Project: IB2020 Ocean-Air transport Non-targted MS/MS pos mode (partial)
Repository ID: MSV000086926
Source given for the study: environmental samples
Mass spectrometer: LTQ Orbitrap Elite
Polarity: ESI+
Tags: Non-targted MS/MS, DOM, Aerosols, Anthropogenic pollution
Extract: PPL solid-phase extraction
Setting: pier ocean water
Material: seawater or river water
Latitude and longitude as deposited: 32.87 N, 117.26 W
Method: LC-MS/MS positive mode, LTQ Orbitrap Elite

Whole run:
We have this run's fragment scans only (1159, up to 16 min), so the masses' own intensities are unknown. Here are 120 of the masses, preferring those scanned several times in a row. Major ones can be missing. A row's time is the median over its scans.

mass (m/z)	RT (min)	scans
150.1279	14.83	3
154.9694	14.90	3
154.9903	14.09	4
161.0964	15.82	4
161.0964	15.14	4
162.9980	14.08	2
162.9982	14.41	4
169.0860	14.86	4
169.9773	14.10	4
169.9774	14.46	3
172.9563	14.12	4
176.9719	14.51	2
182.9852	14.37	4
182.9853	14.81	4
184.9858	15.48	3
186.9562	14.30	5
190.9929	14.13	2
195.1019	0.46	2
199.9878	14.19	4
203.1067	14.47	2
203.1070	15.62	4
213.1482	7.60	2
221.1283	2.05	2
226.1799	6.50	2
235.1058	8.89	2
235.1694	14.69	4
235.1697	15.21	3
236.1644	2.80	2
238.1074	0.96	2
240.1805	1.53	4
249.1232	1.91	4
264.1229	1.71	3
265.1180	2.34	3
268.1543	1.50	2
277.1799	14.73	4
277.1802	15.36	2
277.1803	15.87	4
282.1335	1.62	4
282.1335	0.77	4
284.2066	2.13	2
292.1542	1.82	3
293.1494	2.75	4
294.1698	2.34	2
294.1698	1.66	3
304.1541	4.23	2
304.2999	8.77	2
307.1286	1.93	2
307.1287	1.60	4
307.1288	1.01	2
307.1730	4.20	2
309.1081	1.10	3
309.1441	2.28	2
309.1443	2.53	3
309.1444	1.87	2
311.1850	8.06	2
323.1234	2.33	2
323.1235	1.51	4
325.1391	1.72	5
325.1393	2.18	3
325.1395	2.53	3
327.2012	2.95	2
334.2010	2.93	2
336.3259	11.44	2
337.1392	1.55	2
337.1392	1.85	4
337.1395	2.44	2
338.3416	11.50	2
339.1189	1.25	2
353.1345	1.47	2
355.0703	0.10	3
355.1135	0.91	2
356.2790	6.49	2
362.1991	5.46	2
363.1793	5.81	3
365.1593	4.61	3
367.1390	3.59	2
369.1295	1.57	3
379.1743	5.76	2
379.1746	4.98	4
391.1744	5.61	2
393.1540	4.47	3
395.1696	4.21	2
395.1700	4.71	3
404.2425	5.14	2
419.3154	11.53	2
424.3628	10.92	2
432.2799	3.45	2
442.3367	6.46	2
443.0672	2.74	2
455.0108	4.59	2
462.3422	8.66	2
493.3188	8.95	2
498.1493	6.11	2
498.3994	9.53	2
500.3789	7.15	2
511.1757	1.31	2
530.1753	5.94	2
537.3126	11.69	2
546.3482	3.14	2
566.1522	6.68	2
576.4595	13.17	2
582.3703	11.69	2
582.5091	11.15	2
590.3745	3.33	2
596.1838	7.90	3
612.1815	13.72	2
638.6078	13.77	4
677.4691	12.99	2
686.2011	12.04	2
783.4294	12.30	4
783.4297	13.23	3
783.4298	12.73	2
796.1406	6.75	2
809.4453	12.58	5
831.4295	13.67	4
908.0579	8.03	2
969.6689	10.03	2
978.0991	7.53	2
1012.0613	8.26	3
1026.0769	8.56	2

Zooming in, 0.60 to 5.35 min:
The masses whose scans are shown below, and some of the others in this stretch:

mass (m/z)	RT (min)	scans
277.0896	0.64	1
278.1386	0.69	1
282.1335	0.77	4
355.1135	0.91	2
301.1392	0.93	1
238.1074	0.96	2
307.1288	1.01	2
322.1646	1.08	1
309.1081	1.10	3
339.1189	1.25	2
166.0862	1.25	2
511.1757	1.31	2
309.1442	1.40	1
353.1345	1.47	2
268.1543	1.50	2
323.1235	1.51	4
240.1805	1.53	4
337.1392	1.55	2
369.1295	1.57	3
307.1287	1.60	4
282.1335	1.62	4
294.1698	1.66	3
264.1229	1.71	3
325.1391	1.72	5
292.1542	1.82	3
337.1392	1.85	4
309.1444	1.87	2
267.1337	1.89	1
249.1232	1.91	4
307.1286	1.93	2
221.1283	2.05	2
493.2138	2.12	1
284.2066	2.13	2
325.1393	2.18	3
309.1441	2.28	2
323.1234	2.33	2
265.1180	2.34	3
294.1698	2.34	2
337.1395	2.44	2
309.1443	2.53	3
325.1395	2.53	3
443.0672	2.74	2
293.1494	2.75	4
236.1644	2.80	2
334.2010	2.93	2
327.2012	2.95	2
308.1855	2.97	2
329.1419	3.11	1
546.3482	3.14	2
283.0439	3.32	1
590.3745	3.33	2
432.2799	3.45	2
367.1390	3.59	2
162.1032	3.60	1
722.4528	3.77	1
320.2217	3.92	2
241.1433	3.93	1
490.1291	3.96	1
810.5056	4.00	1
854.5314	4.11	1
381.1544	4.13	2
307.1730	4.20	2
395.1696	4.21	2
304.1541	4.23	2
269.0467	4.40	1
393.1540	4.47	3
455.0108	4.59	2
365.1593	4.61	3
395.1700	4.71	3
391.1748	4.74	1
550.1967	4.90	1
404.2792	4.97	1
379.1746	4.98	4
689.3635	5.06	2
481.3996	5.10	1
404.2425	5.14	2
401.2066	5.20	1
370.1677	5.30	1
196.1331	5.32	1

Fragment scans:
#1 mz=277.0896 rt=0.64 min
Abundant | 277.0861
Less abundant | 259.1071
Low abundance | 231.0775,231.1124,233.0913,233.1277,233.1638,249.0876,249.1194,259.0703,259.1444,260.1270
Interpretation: Reads as calcium adduct ion (CaC9H21N2O3S+).

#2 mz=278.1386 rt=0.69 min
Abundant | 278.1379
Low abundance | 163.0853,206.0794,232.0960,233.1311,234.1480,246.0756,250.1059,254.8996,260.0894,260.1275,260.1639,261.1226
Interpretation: Ion formula probably C15H20NO4+. Another ion of the same compound would help confirm this.

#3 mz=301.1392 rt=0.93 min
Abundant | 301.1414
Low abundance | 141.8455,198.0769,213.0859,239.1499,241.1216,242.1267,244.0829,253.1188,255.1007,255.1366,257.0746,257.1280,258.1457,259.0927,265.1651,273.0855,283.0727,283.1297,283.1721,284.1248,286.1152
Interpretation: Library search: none. No formula scored well. Mass differences fit C3H6 to 259.0927.

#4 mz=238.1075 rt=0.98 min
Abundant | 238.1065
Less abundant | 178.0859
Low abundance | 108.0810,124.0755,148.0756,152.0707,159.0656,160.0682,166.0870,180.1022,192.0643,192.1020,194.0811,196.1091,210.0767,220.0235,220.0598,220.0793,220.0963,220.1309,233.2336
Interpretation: Ion C12H16NO4+, likely [M+H]+ of C12H15NO4; structure open. This scan alone may not settle the call.

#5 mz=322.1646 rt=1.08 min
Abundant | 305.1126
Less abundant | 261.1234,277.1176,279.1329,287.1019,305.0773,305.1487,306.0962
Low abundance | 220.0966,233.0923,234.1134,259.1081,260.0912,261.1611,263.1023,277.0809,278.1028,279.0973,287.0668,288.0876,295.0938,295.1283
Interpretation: Ion formula probably C17H24NO5+. This spectrum alone may not be enough to confirm it. Much of the strong signal is not assigned to this ion.

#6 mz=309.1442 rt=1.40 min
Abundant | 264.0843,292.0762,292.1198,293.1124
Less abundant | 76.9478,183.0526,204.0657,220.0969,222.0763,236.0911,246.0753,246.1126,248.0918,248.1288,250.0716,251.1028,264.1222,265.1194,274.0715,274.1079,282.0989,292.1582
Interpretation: Composition C15H21N2O5+; not identified further. This scan alone may not settle the call.

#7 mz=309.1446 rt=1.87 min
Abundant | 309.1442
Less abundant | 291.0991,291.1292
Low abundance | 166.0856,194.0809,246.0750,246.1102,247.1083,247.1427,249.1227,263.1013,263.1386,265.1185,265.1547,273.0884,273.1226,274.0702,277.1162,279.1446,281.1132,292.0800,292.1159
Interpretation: Composition C15H21N2O5+; not identified further.

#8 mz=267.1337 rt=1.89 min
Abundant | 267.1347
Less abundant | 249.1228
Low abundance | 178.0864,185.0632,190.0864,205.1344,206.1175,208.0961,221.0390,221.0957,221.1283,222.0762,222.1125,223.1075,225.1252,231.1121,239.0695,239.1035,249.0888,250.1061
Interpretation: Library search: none. Tentative formulas, best first: C13H19N2O4+, score 0.94. The first would be C13H18N2O4 as [M+H]+. Mass differences fit H2O to 249.1228.

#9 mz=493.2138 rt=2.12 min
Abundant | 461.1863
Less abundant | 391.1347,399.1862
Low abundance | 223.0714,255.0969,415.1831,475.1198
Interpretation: Ion formula probably C19H33N4O11+. Another ion of the same compound would help confirm this.

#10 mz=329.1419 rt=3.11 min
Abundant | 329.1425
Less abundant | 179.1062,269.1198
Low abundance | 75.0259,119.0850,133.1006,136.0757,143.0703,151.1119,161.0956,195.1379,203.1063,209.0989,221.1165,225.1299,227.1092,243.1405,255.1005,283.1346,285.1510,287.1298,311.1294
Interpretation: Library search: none. Tentative formulas, best first: C16H25O5S+, score 0.76. The first would be C16H24O5S as [M+H]+. Mass differences fit CO2 to 285.1510, C2H4O2 to 269.1198. By mass alone: 133.1006 C10H13+, 119.0850 C9H11+.

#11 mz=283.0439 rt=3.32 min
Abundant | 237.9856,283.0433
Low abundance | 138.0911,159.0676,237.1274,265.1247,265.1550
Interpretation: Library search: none. Tentative formulas, best first: C12H16BrN2O+, score 0.19. Mass differences fit C2H7N to 237.9856.

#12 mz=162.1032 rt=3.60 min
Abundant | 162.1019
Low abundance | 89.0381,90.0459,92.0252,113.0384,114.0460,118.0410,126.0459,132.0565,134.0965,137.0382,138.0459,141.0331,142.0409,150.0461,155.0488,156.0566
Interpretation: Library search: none. No formula scored well. By mass alone: 89.0381 C7H5+.

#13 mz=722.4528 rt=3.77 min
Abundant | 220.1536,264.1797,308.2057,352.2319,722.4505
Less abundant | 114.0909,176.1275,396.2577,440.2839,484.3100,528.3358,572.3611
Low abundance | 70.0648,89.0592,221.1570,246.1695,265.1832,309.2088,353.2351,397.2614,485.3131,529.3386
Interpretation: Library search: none. No formula scored well. By mass alone: 114.0909 C6H12NO+, 89.0592 C4H9O2+, 70.0648 C4H8N+.

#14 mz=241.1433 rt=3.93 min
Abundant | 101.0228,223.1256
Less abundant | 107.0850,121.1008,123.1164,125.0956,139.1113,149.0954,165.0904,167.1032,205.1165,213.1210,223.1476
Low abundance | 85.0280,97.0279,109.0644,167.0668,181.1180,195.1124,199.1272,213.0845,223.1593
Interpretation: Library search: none. No formula scored well. By mass alone: 165.0904 C10H13O2+, 125.0956 C8H13O+, 123.1164 C9H15+, 107.0850 C8H11+, 101.0228 C4H5O3+.

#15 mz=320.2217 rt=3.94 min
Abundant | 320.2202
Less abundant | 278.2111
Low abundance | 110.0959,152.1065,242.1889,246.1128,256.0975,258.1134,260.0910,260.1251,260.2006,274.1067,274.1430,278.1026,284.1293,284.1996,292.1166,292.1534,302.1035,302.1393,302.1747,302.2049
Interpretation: Composition C19H30NO3+; not identified further. This scan alone may not settle the call.

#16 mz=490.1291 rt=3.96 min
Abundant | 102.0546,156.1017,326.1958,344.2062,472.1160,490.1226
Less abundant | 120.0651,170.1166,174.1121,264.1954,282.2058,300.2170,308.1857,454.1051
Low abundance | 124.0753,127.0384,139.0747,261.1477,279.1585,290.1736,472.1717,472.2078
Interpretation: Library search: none. No formula scored well. By mass alone: 174.1121 C8H16NO3+, 170.1166 C9H16NO2+, 156.1017 C8H14NO2+, 120.0651 C4H10NO3+, 102.0546 C4H8NO2+.

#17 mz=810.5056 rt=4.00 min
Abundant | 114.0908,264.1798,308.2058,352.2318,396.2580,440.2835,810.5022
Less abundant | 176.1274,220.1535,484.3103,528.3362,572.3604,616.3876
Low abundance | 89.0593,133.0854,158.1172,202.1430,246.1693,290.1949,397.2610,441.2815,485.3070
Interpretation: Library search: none. No formula scored well. By mass alone: 133.0854 C6H13O3+, 114.0908 C6H12NO+, 89.0593 C4H9O2+.

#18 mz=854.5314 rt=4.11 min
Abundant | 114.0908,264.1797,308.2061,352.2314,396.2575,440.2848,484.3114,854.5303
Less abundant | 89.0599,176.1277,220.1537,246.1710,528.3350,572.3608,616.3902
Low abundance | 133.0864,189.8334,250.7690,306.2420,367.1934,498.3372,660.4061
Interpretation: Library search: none. No formula scored well. By mass alone: 114.0908 C6H12NO+, 89.0599 C4H9O2+.

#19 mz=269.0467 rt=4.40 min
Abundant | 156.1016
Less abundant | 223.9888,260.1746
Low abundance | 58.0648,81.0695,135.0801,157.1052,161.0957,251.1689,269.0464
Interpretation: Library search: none. No formula scored well. Mass differences fit C2H7N to 223.9888. By mass alone: 58.0648 C3H8N+.

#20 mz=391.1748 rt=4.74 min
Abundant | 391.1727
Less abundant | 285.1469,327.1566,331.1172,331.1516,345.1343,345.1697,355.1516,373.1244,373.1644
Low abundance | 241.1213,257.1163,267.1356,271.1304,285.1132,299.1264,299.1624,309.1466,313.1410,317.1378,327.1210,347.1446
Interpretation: Ion C21H27O7+, likely [M+H]+ of C21H26O7; structure open.

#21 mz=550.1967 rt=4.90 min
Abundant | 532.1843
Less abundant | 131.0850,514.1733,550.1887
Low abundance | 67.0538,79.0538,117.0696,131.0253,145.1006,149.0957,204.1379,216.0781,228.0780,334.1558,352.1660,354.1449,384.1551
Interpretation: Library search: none. Tentative formulas, best first: C32H28N3O6+, score 0.78; C25H38Cl2NO8+, score 0.15. Mass differences fit H2O to 532.1843, 2 H2O to 514.1733. By mass alone: 149.0957 C10H13O+, 145.1006 C11H13+, 131.0850 C10H11+, 79.0538 C6H7+.

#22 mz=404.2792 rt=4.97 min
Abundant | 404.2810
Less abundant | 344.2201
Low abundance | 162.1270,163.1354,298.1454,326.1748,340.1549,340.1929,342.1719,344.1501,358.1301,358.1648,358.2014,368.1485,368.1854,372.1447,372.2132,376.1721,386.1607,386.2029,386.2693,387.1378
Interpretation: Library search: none. No formula scored well. By mass alone: 162.1270 C11H16N+.

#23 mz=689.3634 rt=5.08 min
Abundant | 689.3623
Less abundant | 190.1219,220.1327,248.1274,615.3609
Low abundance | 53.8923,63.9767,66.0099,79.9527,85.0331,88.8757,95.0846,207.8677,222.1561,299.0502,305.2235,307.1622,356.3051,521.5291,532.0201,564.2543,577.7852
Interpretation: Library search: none. Tentative formulas, best first: C36H53N2O11+, score 0.23. Mass differences fit C2H2O3 to 615.3609.

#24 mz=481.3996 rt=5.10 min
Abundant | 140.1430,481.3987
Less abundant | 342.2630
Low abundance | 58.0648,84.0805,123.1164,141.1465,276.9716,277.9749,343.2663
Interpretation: Ion C28H53N2O4+, likely [M+H]+ of C28H52N2O4; structure open.

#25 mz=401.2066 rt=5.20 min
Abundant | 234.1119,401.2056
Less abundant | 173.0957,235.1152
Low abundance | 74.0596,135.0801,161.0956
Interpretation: Ion C22H29N2O5+, likely [M+H]+ of C22H28N2O5; structure open.
Structure candidates for C22H28N2O5 [M+H]+, most likely first: CC(Cc1ccc(OCC2CNC(=O)O2)cc1)NCC(O)COc1ccccc1 (in silico) (0.20); none of these (0.80)

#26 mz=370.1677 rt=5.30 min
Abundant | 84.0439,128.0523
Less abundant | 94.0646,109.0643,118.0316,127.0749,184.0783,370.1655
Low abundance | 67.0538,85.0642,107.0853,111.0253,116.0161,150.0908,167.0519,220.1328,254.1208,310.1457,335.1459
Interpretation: Ion C18H28NO5S+, likely [M+H]+ of C18H27NO5S; structure open.

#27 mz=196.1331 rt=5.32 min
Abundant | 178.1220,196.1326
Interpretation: Composition C11H18NO2+; not identified further.

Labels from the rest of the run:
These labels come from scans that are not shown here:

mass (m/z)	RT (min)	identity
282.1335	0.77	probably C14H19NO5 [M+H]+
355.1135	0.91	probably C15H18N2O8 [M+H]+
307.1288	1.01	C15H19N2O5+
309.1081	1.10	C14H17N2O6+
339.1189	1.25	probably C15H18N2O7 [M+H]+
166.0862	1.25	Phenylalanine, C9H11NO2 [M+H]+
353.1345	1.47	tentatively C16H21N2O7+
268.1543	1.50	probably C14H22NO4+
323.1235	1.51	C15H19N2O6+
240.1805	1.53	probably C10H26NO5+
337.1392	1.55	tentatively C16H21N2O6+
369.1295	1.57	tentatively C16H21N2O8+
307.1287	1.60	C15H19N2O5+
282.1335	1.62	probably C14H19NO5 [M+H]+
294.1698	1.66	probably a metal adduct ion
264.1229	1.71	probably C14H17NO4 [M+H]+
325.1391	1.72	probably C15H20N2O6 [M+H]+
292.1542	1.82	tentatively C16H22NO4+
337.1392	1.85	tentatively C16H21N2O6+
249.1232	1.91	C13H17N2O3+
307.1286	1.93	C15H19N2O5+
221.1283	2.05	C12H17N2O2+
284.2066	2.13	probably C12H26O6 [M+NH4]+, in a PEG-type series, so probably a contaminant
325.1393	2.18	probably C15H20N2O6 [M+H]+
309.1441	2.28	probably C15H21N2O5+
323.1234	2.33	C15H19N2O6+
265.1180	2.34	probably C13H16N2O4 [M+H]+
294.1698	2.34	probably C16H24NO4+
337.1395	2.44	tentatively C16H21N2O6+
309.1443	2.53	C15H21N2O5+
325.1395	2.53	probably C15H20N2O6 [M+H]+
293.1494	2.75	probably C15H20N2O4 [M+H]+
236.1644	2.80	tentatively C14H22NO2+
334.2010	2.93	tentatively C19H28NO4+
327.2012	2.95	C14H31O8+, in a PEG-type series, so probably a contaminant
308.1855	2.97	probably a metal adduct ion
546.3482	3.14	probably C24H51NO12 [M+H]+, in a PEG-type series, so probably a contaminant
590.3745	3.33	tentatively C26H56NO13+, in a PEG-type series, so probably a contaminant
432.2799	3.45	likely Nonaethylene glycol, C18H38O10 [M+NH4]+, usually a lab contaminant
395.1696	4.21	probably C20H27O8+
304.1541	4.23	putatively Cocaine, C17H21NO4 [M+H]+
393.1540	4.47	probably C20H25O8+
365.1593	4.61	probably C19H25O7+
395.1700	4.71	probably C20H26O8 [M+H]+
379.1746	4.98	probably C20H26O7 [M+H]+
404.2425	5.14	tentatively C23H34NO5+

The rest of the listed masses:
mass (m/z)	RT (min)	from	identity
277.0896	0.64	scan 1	probably a calcium adduct ion
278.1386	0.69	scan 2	tentatively C15H20NO4+
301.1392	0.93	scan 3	unassigned
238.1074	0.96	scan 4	probably C12H15NO4 [M+H]+
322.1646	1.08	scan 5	tentatively C17H24NO5+ (the spectrum may be mixed)
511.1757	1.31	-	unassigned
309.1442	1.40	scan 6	probably C15H21N2O5+
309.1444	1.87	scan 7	probably C15H21N2O5+
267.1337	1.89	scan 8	unassigned
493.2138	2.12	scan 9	tentatively C19H33N4O11+
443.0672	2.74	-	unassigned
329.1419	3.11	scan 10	unassigned
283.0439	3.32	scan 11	unassigned
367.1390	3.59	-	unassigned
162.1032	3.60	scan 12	unassigned
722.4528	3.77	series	likely a PEG-type polymer or detergent, in a series 44.026 Da apart in neutral mass
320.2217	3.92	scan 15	probably C19H30NO3+
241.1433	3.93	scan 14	unassigned
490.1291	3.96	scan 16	unassigned
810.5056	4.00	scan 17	unassigned
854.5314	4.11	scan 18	unassigned
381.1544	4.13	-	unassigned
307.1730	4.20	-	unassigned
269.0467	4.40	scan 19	unassigned
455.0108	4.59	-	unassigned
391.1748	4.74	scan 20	probably C21H26O7 [M+H]+
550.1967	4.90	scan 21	unassigned
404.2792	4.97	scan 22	unassigned
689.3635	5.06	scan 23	unassigned
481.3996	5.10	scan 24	probably C28H52N2O4 [M+H]+
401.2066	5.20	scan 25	probably C22H28N2O5 [M+H]+
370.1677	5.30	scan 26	probably C18H27NO5S [M+H]+
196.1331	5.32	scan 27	C11H18NO2+